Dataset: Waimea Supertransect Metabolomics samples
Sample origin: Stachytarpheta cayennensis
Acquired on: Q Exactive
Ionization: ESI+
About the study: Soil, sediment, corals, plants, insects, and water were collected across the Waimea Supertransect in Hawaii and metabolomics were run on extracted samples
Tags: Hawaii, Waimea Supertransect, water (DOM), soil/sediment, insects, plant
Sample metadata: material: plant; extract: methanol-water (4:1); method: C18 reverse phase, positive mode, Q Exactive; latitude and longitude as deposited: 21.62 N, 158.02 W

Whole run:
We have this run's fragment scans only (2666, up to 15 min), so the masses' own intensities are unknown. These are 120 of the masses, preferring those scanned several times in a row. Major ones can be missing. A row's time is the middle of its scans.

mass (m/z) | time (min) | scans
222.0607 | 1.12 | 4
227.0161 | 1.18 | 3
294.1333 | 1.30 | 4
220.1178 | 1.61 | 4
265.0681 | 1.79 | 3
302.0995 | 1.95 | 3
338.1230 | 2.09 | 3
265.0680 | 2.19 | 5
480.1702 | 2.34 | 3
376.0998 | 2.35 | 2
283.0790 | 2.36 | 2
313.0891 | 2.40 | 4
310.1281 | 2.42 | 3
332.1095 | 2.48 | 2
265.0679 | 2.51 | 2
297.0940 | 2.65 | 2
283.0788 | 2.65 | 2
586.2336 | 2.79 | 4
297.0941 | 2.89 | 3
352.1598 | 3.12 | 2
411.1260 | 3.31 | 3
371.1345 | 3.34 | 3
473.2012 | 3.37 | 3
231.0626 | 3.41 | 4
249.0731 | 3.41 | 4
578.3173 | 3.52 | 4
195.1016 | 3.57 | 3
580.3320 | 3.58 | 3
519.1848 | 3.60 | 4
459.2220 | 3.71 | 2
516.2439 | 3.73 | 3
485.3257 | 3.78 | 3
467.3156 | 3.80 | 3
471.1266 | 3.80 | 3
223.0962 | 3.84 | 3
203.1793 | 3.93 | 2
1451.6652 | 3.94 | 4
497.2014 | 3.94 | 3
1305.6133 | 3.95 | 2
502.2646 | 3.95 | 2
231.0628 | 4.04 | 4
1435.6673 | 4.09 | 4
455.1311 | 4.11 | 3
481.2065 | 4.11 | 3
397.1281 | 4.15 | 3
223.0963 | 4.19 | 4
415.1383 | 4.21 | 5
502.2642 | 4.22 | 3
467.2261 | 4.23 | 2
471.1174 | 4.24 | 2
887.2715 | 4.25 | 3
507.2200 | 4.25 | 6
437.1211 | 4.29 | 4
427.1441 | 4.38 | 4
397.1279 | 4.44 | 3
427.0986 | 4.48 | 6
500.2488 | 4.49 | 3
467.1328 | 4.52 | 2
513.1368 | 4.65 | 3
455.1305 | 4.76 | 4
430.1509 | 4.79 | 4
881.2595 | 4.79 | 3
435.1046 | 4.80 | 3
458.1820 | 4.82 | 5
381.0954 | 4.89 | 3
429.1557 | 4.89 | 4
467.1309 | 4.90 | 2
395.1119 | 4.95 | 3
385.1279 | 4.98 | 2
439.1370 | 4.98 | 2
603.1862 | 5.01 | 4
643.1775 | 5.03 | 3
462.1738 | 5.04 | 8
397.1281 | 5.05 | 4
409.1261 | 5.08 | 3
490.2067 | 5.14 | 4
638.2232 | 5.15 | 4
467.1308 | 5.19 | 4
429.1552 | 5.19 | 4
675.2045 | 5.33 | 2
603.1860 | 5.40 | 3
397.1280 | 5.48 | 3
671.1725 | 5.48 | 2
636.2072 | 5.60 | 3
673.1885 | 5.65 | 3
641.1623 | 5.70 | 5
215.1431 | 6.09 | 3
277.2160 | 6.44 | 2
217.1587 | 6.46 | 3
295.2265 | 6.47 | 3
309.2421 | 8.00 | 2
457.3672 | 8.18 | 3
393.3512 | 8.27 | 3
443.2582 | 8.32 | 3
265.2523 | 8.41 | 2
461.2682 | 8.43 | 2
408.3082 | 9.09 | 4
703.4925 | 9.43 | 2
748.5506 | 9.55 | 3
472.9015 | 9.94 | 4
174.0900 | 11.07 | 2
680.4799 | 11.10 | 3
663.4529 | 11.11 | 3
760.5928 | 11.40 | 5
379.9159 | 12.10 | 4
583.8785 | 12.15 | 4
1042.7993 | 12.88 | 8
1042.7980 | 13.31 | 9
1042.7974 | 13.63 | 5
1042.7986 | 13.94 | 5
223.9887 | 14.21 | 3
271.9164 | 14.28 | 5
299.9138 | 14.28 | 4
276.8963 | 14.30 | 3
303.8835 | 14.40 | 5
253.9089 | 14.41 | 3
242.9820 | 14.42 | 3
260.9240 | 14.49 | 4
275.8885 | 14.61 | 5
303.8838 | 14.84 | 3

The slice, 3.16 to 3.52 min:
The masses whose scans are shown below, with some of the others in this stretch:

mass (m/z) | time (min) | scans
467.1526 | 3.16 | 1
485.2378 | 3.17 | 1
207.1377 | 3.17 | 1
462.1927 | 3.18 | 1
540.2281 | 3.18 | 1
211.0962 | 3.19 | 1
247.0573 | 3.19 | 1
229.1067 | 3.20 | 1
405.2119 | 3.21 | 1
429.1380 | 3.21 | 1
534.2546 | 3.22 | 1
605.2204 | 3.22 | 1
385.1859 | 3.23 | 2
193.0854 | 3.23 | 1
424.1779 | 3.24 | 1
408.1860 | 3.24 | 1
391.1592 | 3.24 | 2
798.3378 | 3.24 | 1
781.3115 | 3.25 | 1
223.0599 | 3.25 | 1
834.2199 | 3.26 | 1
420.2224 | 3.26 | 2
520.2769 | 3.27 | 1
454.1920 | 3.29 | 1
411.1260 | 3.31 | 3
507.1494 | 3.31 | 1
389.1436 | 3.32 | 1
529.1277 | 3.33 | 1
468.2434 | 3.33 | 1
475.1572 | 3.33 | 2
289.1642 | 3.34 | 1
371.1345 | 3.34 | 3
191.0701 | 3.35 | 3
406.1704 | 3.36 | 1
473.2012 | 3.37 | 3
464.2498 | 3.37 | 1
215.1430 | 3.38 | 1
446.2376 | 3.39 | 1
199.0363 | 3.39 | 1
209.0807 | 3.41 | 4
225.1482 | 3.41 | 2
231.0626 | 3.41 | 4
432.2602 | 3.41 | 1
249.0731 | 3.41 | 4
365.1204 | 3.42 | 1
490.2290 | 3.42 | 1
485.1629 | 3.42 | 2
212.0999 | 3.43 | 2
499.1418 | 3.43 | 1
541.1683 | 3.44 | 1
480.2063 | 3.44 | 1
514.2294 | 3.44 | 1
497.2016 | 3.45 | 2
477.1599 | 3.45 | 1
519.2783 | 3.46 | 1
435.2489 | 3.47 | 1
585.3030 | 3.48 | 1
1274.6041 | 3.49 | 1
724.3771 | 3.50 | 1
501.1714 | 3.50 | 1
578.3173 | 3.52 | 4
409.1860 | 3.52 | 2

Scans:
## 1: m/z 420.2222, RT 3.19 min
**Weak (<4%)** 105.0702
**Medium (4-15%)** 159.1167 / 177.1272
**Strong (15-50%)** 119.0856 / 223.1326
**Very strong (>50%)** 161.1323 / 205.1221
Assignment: Ion C19H34NO9+, likely [M+NH4]+ of C19H30O9; structure open.
Peak formulas, by exact mass:
- 223.1326 C13H19O3+
- 205.1221 C13H17O2+
- 177.1272 C12H17O+
- 161.1323 C12H17+
- 159.1167 C12H15+
- 119.0856 C9H11+

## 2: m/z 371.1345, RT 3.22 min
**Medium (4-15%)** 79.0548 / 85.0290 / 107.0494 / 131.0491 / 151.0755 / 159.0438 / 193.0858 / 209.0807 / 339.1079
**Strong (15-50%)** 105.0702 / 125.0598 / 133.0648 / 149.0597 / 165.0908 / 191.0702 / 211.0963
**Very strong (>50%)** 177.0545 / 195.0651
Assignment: Ion formula C17H23O9+; adduct and structure open.
Peak formulas, by exact mass:
- 339.1079 C16H19O8+ (loss of CH4O)
- 211.0963 C11H15O4+
- 209.0807 C11H13O4+
- 195.0651 C10H11O4+
- 193.0858 C11H13O3+
- 191.0702 C11H11O3+
- 177.0545 C10H9O3+
- 165.0908 C10H13O2+
- 159.0438 C10H7O2+
- 151.0755 C9H11O2+
- 149.0597 C9H9O2+
- 133.0648 C9H9O+
- 131.0491 C9H7O+
- 125.0598 C7H9O2+
- 107.0494 C7H7O+
- 105.0702 C8H9+
- 85.0290 C4H5O2+
- 79.0548 C6H7+
Chance of each structure:
- Verbenalin, COC(=O)C1=COC(OC2OC(CO)C(O)C(O)C2O)C2C(C)CC(=O)C12 as [M+H-H2O]+, p=0.17
- COC(=O)C1=COC(OC2OC3COC(C3O)C2O)C2C(C)C(=O)CC12 as [M+H]+, p=0.04
- none of these, p=0.79

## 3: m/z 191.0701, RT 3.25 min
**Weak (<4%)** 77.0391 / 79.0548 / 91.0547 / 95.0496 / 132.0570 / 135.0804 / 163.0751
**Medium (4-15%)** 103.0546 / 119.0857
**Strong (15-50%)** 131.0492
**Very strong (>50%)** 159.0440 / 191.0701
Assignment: Ion formula C11H11O3+; adduct and structure open.
Peak formulas, by exact mass:
- 191.0701 C11H11O3+ precursor
- 159.0440 C10H7O2+ (loss of CH4O)
- 131.0492 C9H7O+ (loss of C2H4O2)
- 119.0857 C9H11+ (loss of C2O3)
- 103.0546 C8H7+ (loss of C3H4O3)

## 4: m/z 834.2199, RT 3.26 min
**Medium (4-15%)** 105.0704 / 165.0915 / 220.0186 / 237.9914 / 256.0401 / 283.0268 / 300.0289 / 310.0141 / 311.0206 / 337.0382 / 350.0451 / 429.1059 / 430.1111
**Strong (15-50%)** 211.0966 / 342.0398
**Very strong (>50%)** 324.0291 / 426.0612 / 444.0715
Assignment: Small ions: 165.0915 C10H13O2+, 105.0704 C8H9+.

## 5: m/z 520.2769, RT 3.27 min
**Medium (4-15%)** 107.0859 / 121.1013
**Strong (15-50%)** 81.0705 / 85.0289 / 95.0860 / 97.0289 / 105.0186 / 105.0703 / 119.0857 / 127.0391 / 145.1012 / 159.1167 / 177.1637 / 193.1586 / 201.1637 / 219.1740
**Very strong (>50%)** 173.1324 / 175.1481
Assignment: Ion C24H42NO11+, likely [M+NH4]+ of C24H38O11; structure open.
Peak formulas, by exact mass:
- 219.1740 C15H23O+
- 201.1637 C15H21+
- 193.1586 C13H21O+
- 177.1637 C13H21+
- 175.1481 C13H19+
- 173.1324 C13H17+
- 159.1167 C12H15+
- 145.1012 C11H13+
- 127.0391 C6H7O3+
- 121.1013 C9H13+
- 119.0857 C9H11+
- 107.0859 C8H11+
- 105.0703 C8H9+
- 105.0186 C3H5O4+
- 97.0289 C5H5O2+
- 95.0860 C7H11+
- 85.0289 C4H5O2+
- 81.0705 C6H9+

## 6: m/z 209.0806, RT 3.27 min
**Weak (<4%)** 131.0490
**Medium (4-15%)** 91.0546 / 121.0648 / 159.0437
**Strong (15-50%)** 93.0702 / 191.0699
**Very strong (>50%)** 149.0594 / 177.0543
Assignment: Ion formula C11H13O4+; adduct and structure open.
Peak formulas, by exact mass:
- 191.0699 C11H11O3+ (loss of H2O)
- 177.0543 C10H9O3+ (loss of CH4O)
- 159.0437 C10H7O2+
- 149.0594 C9H9O2+ (loss of C2H4O2)
- 121.0648 C8H9O+ (loss of C3H4O3)
- 93.0702 C7H9+
- 91.0546 C7H7+

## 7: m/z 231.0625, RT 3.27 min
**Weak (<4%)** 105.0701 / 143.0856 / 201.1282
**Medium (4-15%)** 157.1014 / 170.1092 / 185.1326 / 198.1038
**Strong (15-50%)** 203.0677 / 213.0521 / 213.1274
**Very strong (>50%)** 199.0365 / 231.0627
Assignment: Ion formula probably C11H12NaO4+.
Peak formulas, by exact mass:
- 231.0627 C11H12NaO4+ precursor
- 213.0521 C11H10NaO3+ (loss of H2O)
- 203.0677 C10H12NaO3+ (loss of CO)
- 199.0365 C10H8NaO3+ (loss of CH4O)

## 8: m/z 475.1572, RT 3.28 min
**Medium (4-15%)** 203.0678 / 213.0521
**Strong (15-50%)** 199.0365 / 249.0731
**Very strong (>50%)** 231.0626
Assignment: Ion formula C22H28NaO10+; adduct and structure open. Class: Prenol lipids.
Peak formulas, by exact mass:
- 249.0731 C11H14NaO5+
- 231.0626 C11H12NaO4+
- 213.0521 C11H10NaO3+
- 203.0678 C10H12NaO3+
- 199.0365 C10H8NaO3+

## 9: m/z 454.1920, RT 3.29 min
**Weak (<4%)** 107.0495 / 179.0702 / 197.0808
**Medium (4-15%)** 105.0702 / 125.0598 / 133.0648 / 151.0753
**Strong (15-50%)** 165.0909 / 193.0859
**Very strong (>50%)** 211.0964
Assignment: Level 4: C18H28O12 | [M+NH4]+.
Peak formulas, by exact mass:
- 211.0964 C11H15O4+
- 193.0859 C11H13O3+
- 165.0909 C10H13O2+
- 151.0753 C9H11O2+
- 133.0648 C9H9O+
- 125.0598 C7H9O2+
- 105.0702 C8H9+

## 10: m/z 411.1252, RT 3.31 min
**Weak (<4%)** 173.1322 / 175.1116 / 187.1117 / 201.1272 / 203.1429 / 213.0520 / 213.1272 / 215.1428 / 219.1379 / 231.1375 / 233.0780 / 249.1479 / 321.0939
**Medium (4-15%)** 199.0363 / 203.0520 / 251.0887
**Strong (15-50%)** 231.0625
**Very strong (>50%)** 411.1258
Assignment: Ion C17H24NaO10+, likely [M+Na]+ of C17H24O10; structure open.
Peak formulas, by exact mass:
- 411.1258 C17H24NaO10+ precursor
- 321.0939 C14H18NaO7+ (loss of C3H6O3)
- 251.0887 C11H16NaO5+
- 249.1479 C15H21O3+
- 233.0780 C11H14NaO4+
- 231.1375 C15H19O2+
- 231.0625 C11H12NaO4+
- 219.1379 C14H19O2+
- 215.1428 C15H19O+
- 213.1272 C15H17O+
- 213.0520 C11H10NaO3+
- 203.1429 C14H19O+
- 203.0520 C6H12NaO6+
- 201.1272 C14H17O+
- 199.0363 C10H8NaO3+
- 187.1117 C13H15O+
- 175.1116 C12H15O+
- 173.1322 C13H17+
Chance of each structure for C17H24O10 [M+Na]+:
- COC(=O)C1=COC(OC2OC(CO)C(O)C(O)C2O)C2C1=CCC2(C)O, p=0.10
- none of these, p=0.90

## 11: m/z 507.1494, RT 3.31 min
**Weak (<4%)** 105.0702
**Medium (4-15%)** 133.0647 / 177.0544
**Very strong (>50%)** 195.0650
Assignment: Ion formula probably C24H27O12+.
Peak formulas, by exact mass:
- 195.0650 C10H11O4+
- 177.0544 C10H9O3+
- 133.0647 C9H9O+

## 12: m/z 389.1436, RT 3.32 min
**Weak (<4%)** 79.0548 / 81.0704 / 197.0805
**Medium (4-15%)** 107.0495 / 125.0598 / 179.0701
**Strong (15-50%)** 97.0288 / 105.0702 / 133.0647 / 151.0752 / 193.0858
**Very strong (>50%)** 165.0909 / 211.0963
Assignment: Elutes with scan 10, and together they fit one molecule, C17H24O10, as [M+Na]+ there and [M+H]+ here. So this ion is probably C17H25O10+.
Peak formulas, by exact mass:
- 211.0963 C11H15O4+
- 193.0858 C11H13O3+
- 179.0701 C10H11O3+
- 165.0909 C10H13O2+
- 151.0752 C9H11O2+
- 133.0647 C9H9O+
- 125.0598 C7H9O2+
- 107.0495 C7H7O+
- 105.0702 C8H9+
- 97.0288 C5H5O2+

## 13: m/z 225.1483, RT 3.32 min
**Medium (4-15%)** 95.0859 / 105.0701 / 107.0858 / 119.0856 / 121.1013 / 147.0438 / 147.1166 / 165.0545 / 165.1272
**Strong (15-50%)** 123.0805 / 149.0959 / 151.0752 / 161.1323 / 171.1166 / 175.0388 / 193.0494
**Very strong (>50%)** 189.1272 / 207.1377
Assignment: Ion formula C13H21O3+; adduct and structure open.
Peak formulas, by exact mass:
- 207.1377 C13H19O2+ (loss of H2O)
- 189.1272 C13H17O+ (loss of 2 H2O)
- 171.1166 C13H15+ (loss of 3 H2O)
- 165.1272 C11H17O+ (loss of C2H4O2)
- 161.1323 C12H17+ (loss of CH2O2 + H2O)
- 151.0752 C9H11O2+ (loss of C4H10O)
- 149.0959 C10H13O+ (loss of C3H8O2)
- 147.1166 C11H15+ (loss of C2H6O3)
- 123.0805 C8H11O+
- 121.1013 C9H13+
- 119.0856 C9H11+
- 107.0858 C8H11+
- 105.0701 C8H9+
- 95.0859 C7H11+

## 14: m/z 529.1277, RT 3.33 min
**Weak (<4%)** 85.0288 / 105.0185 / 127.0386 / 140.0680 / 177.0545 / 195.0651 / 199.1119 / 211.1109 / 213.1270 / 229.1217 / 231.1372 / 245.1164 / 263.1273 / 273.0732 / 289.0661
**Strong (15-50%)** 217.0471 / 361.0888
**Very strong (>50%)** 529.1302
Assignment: Small ions: 105.0185 C3H5O4+, 85.0288 C4H5O2+.

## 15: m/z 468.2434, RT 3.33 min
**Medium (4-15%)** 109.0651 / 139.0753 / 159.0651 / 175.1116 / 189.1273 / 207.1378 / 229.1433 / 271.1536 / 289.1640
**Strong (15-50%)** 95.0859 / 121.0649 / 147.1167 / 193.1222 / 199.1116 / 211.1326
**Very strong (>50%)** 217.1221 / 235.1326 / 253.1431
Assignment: Ion C20H38NO11+, likely [M+NH4]+ of C20H34O11; structure open.
Peak formulas, by exact mass:
- 289.1640 C14H25O6+
- 271.1536 C14H23O5+
- 253.1431 C14H21O4+
- 235.1326 C14H19O3+
- 229.1433 C12H21O4+
- 217.1221 C14H17O2+
- 211.1326 C12H19O3+
- 207.1378 C13H19O2+
- 199.1116 C14H15O+
- 193.1222 C12H17O2+
- 189.1273 C13H17O+
- 175.1116 C12H15O+
- 159.0651 C7H11O4+
- 147.1167 C11H15+
- 139.0753 C8H11O2+
- 121.0649 C8H9O+
- 109.0651 C7H9O+
- 95.0859 C7H11+

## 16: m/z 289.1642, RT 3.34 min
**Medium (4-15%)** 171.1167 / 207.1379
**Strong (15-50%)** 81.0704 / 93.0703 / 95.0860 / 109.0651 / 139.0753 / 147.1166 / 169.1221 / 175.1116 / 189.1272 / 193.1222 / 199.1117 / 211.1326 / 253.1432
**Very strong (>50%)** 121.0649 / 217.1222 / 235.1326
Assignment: Ion C14H25O6+, likely [M+H]+ of C14H24O6; structure open.
Peak formulas, by exact mass:
- 253.1432 C14H21O4+ (loss of 2 H2O)
- 235.1326 C14H19O3+ (loss of 3 H2O)
- 217.1222 C14H17O2+
- 211.1326 C12H19O3+ (loss of C2H6O3)
- 207.1379 C13H19O2+
- 199.1117 C14H15O+
- 193.1222 C12H17O2+
- 189.1272 C13H17O+
- 175.1116 C12H15O+
- 171.1167 C13H15+
- 169.1221 C10H17O2+
- 147.1166 C11H15+
- 139.0753 C8H11O2+
- 121.0649 C8H9O+
- 109.0651 C7H9O+
- 95.0860 C7H11+
- 93.0703 C7H9+
- 81.0704 C6H9+
Chance of each structure for C14H24O6 [M+H]+:
- 3,10-dihydroxy-4,9-dimethyldodec-6-enedioic acid, CC(CC=CCC(C)C(O)CC(=O)O)C(O)CC(=O)O, p=0.30
- none of these, p=0.70

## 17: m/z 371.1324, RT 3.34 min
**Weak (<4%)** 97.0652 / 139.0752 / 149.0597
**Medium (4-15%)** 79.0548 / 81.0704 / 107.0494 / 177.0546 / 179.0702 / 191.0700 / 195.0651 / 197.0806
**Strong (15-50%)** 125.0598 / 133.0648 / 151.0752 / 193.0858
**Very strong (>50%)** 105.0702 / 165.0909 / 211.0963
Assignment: Ion formula C17H23O9+; adduct and structure open.
Peak formulas, by exact mass:
- 211.0963 C11H15O4+
- 197.0806 C10H13O4+
- 195.0651 C10H11O4+
- 193.0858 C11H13O3+
- 191.0700 C11H11O3+
- 179.0702 C10H11O3+
- 177.0546 C10H9O3+
- 165.0909 C10H13O2+
- 151.0752 C9H11O2+
- 133.0648 C9H9O+
- 125.0598 C7H9O2+
- 107.0494 C7H7O+
- 105.0702 C8H9+
- 81.0704 C6H9+
- 79.0548 C6H7+
Chance of each structure:
- Verbenalin, COC(=O)C1=COC(OC2OC(CO)C(O)C(O)C2O)C2C(C)CC(=O)C12 as [M+H-H2O]+, p=0.17
- COC(=O)C1=COC(OC2OC3COC(C3O)C2O)C2C(C)C(=O)CC12 as [M+H]+, p=0.04
- none of these, p=0.79

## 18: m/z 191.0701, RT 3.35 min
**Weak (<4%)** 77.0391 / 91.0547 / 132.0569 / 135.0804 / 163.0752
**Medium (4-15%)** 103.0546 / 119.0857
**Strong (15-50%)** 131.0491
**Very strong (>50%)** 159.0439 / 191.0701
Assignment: Ion formula C11H11O3+; adduct and structure open.
Peak formulas, by exact mass:
- 191.0701 C11H11O3+ precursor
- 159.0439 C10H7O2+ (loss of CH4O)
- 131.0491 C9H7O+ (loss of C2H4O2)
- 119.0857 C9H11+ (loss of C2O3)
- 103.0546 C8H7+ (loss of C3H4O3)

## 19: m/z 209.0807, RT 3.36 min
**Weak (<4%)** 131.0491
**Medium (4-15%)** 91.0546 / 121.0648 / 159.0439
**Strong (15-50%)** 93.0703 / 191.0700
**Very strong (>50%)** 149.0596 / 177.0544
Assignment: Ion formula C11H13O4+; adduct and structure open.
Peak formulas, by exact mass:
- 191.0700 C11H11O3+ (loss of H2O)
- 177.0544 C10H9O3+ (loss of CH4O)
- 159.0439 C10H7O2+
- 149.0596 C9H9O2+ (loss of C2H4O2)
- 121.0648 C8H9O+ (loss of C3H4O3)
- 93.0703 C7H9+
- 91.0546 C7H7+

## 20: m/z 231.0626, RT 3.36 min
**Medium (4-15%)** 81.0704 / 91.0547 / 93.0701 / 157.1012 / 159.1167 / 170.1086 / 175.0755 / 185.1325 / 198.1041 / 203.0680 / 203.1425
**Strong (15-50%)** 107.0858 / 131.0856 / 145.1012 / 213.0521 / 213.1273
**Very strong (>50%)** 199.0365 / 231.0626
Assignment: Ion C11H12NaO4+, likely [M+Na]+ of C11H12O4; structure open.
Peak formulas, by exact mass:
- 231.0626 C11H12NaO4+ precursor
- 213.0521 C11H10NaO3+ (loss of H2O)
- 203.0680 C10H12NaO3+ (loss of CO)
- 199.0365 C10H8NaO3+ (loss of CH4O)
- 107.0858 C8H11+
- 93.0701 C7H9+
- 91.0547 C7H7+
- 81.0704 C6H9+

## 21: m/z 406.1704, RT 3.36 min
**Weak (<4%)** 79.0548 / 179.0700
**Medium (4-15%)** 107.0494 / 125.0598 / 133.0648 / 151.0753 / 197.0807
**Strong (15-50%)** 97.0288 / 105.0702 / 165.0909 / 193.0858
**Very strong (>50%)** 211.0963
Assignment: Comes out with scan 10, and together they fit one molecule, C17H24O10, as [M+Na]+ there and [M+NH4]+ here. So this ion is probably C17H28NO10+.
Peak formulas, by exact mass:
- 211.0963 C11H15O4+
- 197.0807 C10H13O4+
- 193.0858 C11H13O3+
- 165.0909 C10H13O2+
- 151.0753 C9H11O2+
- 133.0648 C9H9O+
- 125.0598 C7H9O2+
- 107.0494 C7H7O+
- 105.0702 C8H9+
- 97.0288 C5H5O2+

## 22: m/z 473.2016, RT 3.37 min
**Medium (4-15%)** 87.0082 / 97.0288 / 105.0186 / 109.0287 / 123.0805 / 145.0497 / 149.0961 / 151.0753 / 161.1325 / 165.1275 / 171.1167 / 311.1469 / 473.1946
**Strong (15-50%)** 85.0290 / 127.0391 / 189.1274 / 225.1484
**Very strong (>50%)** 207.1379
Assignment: Ion C22H33O11+, likely [M+H]+ of C22H32O11; structure open.
Peak formulas, by exact mass:
- 225.1484 C13H21O3+
- 207.1379 C13H19O2+
- 189.1274 C13H17O+
- 171.1167 C13H15+
- 165.1275 C11H17O+
- 161.1325 C12H17+
- 151.0753 C9H11O2+
- 149.0961 C10H13O+
- 145.0497 C6H9O4+
- 127.0391 C6H7O3+
- 123.0805 C8H11O+
- 109.0287 C6H5O2+
- 105.0186 C3H5O4+
- 97.0288 C5H5O2+
- 87.0082 C3H3O3+
- 85.0290 C4H5O2+

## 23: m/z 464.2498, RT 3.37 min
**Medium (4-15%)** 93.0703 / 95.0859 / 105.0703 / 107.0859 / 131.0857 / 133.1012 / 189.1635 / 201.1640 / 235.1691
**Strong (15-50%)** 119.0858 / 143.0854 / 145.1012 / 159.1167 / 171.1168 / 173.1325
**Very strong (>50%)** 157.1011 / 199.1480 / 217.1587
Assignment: Ion C21H38NO10+, likely [M+NH4]+ of C21H34O10; structure open.
Peak formulas, by exact mass:
- 235.1691 C15H23O2+
- 217.1587 C15H21O+
- 201.1640 C15H21+
- 199.1480 C15H19+
- 189.1635 C14H21+
- 173.1325 C13H17+
- 171.1168 C13H15+
- 159.1167 C12H15+
- 157.1011 C12H13+
- 145.1012 C11H13+
- 143.0854 C11H11+
- 133.1012 C10H13+
- 131.0857 C10H11+
- 119.0858 C9H11+
- 107.0859 C8H11+
- 105.0703 C8H9+
- 95.0859 C7H11+
- 93.0703 C7H9+

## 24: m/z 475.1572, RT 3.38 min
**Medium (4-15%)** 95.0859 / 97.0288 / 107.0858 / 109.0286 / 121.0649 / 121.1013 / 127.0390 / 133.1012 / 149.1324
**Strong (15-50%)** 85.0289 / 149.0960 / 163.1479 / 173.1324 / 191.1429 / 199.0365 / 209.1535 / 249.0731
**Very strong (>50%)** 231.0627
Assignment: [2M+Na]+ of C11H14O5; best candidate, uncertain: Genipin, COC(=O)C1=COC(O)C2C(CO)=CCC12. This ion alone may not settle the call.
Peak formulas, by exact mass:
- 249.0731 C11H14NaO5+
- 231.0627 C11H12NaO4+
- 209.1535 C13H21O2+
- 199.0365 C10H8NaO3+
- 191.1429 C13H19O+
- 173.1324 C13H17+
- 163.1479 C12H19+
- 149.1324 C11H17+
- 149.0960 C10H13O+
- 133.1012 C10H13+
- 127.0390 C6H7O3+
- 121.1013 C9H13+
- 121.0649 C8H9O+
- 109.0286 C6H5O2+
- 107.0858 C8H11+
- 97.0288 C5H5O2+
- 95.0859 C7H11+
- 85.0289 C4H5O2+

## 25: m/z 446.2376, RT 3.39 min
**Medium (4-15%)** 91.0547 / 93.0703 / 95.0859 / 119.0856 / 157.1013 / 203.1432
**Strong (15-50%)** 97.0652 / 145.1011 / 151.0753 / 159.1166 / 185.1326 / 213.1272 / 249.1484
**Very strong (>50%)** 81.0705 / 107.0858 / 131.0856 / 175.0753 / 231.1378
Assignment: Ion C21H36NO9+, likely [M+NH4]+ of C21H32O9; structure open.
Peak formulas, by exact mass:
- 249.1484 C15H21O3+
- 231.1378 C15H19O2+
- 213.1272 C15H17O+
- 203.1432 C14H19O+
- 185.1326 C14H17+
- 175.0753 C11H11O2+
- 159.1166 C12H15+
- 157.1013 C12H13+
- 151.0753 C9H11O2+
- 145.1011 C11H13+
- 131.0856 C10H11+
- 119.0856 C9H11+
- 107.0858 C8H11+
- 97.0652 C6H9O+
- 95.0859 C7H11+
- 93.0703 C7H9+
- 91.0547 C7H7+
- 81.0705 C6H9+

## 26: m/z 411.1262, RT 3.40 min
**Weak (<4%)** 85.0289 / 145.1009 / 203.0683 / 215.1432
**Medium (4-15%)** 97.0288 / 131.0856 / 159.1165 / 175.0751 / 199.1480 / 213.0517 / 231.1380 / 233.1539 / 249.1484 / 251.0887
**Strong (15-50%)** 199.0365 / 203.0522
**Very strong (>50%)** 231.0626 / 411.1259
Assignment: Ion C17H24NaO10+, likely [M+Na]+ of C17H24O10; structure open.
Peak formulas, by exact mass:
- 411.1259 C17H24NaO10+ precursor
- 251.0887 C11H16NaO5+
- 249.1484 C15H21O3+
- 231.1380 C15H19O2+
- 231.0626 C11H12NaO4+
- 215.1432 C15H19O+
- 213.0517 C11H10NaO3+
- 203.0683 C10H12NaO3+
- 203.0522 C6H12NaO6+
- 199.0365 C10H8NaO3+
- 175.0751 C11H11O2+
- 159.1165 C12H15+
- 131.0856 C10H11+
- 97.0288 C5H5O2+
- 85.0289 C4H5O2+
Chance of each structure for C17H24O10 [M+Na]+:
- COC(=O)C1=COC(OC2OC(CO)C(O)C(O)C2O)C2C1=CCC2(C)O, p=0.10
- none of these, p=0.90

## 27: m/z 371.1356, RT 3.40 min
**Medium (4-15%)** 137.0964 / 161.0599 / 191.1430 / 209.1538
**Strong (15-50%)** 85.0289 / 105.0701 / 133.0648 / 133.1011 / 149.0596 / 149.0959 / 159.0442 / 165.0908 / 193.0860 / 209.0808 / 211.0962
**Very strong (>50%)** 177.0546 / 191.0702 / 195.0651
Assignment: Small ions: 149.0959 C10H13O+, 137.0964 C9H13O+, 133.1011 C10H13+, 105.0701 C8H9+, 85.0289 C4H5O2+. Ranked ion formulas (unconfirmed): C14H27O9S+ 0.25.

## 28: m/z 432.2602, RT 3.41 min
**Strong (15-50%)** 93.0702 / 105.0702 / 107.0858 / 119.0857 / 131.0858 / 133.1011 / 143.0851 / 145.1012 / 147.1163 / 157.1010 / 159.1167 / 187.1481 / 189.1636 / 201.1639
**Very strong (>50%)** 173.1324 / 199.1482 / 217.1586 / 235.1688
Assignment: Ion C21H38NO8+, likely [M+NH4]+ of C21H34O8; structure open.
Peak formulas, by exact mass:
- 235.1688 C15H23O2+
- 217.1586 C15H21O+
- 201.1639 C15H21+
- 199.1482 C15H19+
- 189.1636 C14H21+
- 187.1481 C14H19+
- 173.1324 C13H17+
- 159.1167 C12H15+
- 157.1010 C12H13+
- 147.1163 C11H15+
- 145.1012 C11H13+
- 143.0851 C11H11+
- 133.1011 C10H13+
- 131.0858 C10H11+
- 119.0857 C9H11+
- 107.0858 C8H11+
- 105.0702 C8H9+
- 93.0702 C7H9+

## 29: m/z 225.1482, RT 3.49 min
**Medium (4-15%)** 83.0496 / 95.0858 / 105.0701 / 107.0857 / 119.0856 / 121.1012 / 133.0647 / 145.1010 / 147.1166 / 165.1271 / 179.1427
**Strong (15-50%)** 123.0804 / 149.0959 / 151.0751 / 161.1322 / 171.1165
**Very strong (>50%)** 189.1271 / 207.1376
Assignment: Ion C13H21O3+, likely [M+H]+ of C13H20O3; structure open.
Peak formulas, by exact mass:
- 207.1376 C13H19O2+ (loss of H2O)
- 189.1271 C13H17O+ (loss of 2 H2O)
- 179.1427 C12H19O+ (loss of CH2O2)
- 171.1165 C13H15+ (loss of 3 H2O)
- 165.1271 C11H17O+ (loss of C2H4O2)
- 161.1322 C12H17+ (loss of CH2O2 + H2O)
- 151.0751 C9H11O2+ (loss of C4H10O)
- 149.0959 C10H13O+ (loss of C3H8O2)
- 147.1166 C11H15+ (loss of C2H6O3)
- 145.1010 C11H13+
- 123.0804 C8H11O+
- 121.1012 C9H13+
- 119.0856 C9H11+
- 107.0857 C8H11+
- 105.0701 C8H9+
- 95.0858 C7H11+
- 83.0496 C5H7O+

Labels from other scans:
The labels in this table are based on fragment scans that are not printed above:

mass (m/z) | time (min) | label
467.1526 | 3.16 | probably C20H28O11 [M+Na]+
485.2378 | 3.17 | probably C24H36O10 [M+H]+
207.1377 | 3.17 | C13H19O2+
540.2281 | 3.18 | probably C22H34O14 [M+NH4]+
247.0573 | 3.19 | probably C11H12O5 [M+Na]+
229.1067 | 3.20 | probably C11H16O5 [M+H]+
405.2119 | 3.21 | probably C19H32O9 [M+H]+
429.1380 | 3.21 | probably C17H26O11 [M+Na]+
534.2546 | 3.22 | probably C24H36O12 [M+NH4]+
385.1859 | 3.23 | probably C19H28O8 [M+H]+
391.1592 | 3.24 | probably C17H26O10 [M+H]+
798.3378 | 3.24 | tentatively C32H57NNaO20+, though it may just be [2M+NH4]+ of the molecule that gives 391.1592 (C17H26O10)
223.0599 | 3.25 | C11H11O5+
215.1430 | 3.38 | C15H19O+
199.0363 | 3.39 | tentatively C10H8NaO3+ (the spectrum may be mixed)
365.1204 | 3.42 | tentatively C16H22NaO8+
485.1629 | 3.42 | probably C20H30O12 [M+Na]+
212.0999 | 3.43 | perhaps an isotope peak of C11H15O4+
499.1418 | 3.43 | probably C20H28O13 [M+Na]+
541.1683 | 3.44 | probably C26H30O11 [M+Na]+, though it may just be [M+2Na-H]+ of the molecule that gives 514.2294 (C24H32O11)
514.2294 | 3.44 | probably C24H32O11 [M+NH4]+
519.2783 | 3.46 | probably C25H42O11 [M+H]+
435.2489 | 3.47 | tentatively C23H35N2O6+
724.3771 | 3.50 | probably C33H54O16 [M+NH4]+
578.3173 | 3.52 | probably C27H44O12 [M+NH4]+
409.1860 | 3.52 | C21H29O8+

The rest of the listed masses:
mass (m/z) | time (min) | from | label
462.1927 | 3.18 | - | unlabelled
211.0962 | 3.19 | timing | probably [M+H-H2O]+ of the molecule that gives 229.1067 (C11H16O5)
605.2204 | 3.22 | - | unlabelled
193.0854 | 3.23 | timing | probably [M+H-2H2O]+ of the molecule that gives 229.1067 (C11H16O5)
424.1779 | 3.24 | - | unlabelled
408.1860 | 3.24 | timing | probably [M+NH4]+ of the molecule that gives 391.1592 (C17H26O10)
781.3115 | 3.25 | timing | probably [2M+H]+ of the molecule that gives 391.1592 (C17H26O10)
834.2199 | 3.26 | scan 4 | unlabelled
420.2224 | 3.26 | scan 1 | probably C19H30O9 [M+NH4]+
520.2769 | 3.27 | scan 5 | probably C24H38O11 [M+NH4]+
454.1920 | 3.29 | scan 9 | probably C18H28O12 [M+NH4]+
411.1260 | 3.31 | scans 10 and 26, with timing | probably [M+Na]+ of the molecule that gives 389.1436 (C17H24O10)
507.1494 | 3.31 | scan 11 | tentatively C24H27O12+
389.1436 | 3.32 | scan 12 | probably C17H24O10 [M+H]+
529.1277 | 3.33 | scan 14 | unlabelled
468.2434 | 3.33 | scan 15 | probably C20H34O11 [M+NH4]+
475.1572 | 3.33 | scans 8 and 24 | tentatively Genipin, C11H14O5 [2M+Na]+
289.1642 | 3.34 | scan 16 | probably C14H24O6 [M+H]+
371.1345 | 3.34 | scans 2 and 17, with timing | probably [M+H-H2O]+ of the molecule that gives 389.1436 (C17H24O10)
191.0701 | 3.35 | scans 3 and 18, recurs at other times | C11H11O3+ (perhaps background, or a peak's tail)
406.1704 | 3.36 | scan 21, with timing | probably [M+NH4]+ of the molecule that gives 389.1436 (C17H24O10)
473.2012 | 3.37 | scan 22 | probably C22H32O11 [M+H]+
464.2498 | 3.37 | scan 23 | probably C21H34O10 [M+NH4]+
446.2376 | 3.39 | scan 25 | probably C21H32O9 [M+NH4]+
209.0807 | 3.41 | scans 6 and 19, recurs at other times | C11H13O4+ (perhaps background, or a peak's tail)
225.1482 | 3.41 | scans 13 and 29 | probably C13H20O3 [M+H]+
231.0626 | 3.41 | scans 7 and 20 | probably C11H12O4 [M+Na]+
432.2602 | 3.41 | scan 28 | probably C21H34O8 [M+NH4]+
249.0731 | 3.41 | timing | probably [M+Na]+ of the molecule that gives 475.1572 (tentatively Genipin)
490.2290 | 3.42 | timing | probably [M+NH4]+ of the molecule that gives 473.2012 (C22H32O11)
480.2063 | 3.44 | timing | probably [M+NH4]+ of the molecule that gives 485.1629 (C20H30O12)
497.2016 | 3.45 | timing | probably [M+H]+ of the molecule that gives 514.2294 (C24H32O11)
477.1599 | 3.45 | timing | probably [M+H]+ of the molecule that gives 499.1418 (C20H28O13)
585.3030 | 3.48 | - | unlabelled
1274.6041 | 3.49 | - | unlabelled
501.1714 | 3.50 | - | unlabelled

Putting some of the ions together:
- At 3.20 min, 3 masses probably come from one molecule, C11H16O5: 229.1067 [M+H]+, 211.0962 [M+H-H2O]+ and 193.0854 [M+H-2H2O]+.
- At 3.24 min, 3 masses probably come from one molecule, C17H26O10: 391.1592 [M+H]+, 408.1860 [M+NH4]+ and 781.3115 [2M+H]+.
- At 3.32 min, 4 masses probably come from one molecule, C17H24O10: 389.1436 [M+H]+, 411.1260 [M+Na]+, 406.1704 [M+NH4]+ and 371.1345 [M+H-H2O]+.
- At 3.33 min, 2 masses probably come from one molecule, tentatively Genipin (C11H14O5): 475.1572 [2M+Na]+ and 249.0731 [M+Na]+.
- At 3.37 min, 2 masses probably come from one molecule, C22H32O11: 473.2012 [M+H]+ and 490.2290 [M+NH4]+.
- At 3.42 min, 2 masses probably come from one molecule, C20H30O12: 485.1629 [M+Na]+ and 480.2063 [M+NH4]+.
- At 3.43 min, 2 masses probably come from one molecule, C20H28O13: 499.1418 [M+Na]+ and 477.1599 [M+H]+.
- At 3.44 min, 2 masses probably come from one molecule, C24H32O11: 514.2294 [M+NH4]+ and 497.2016 [M+H]+.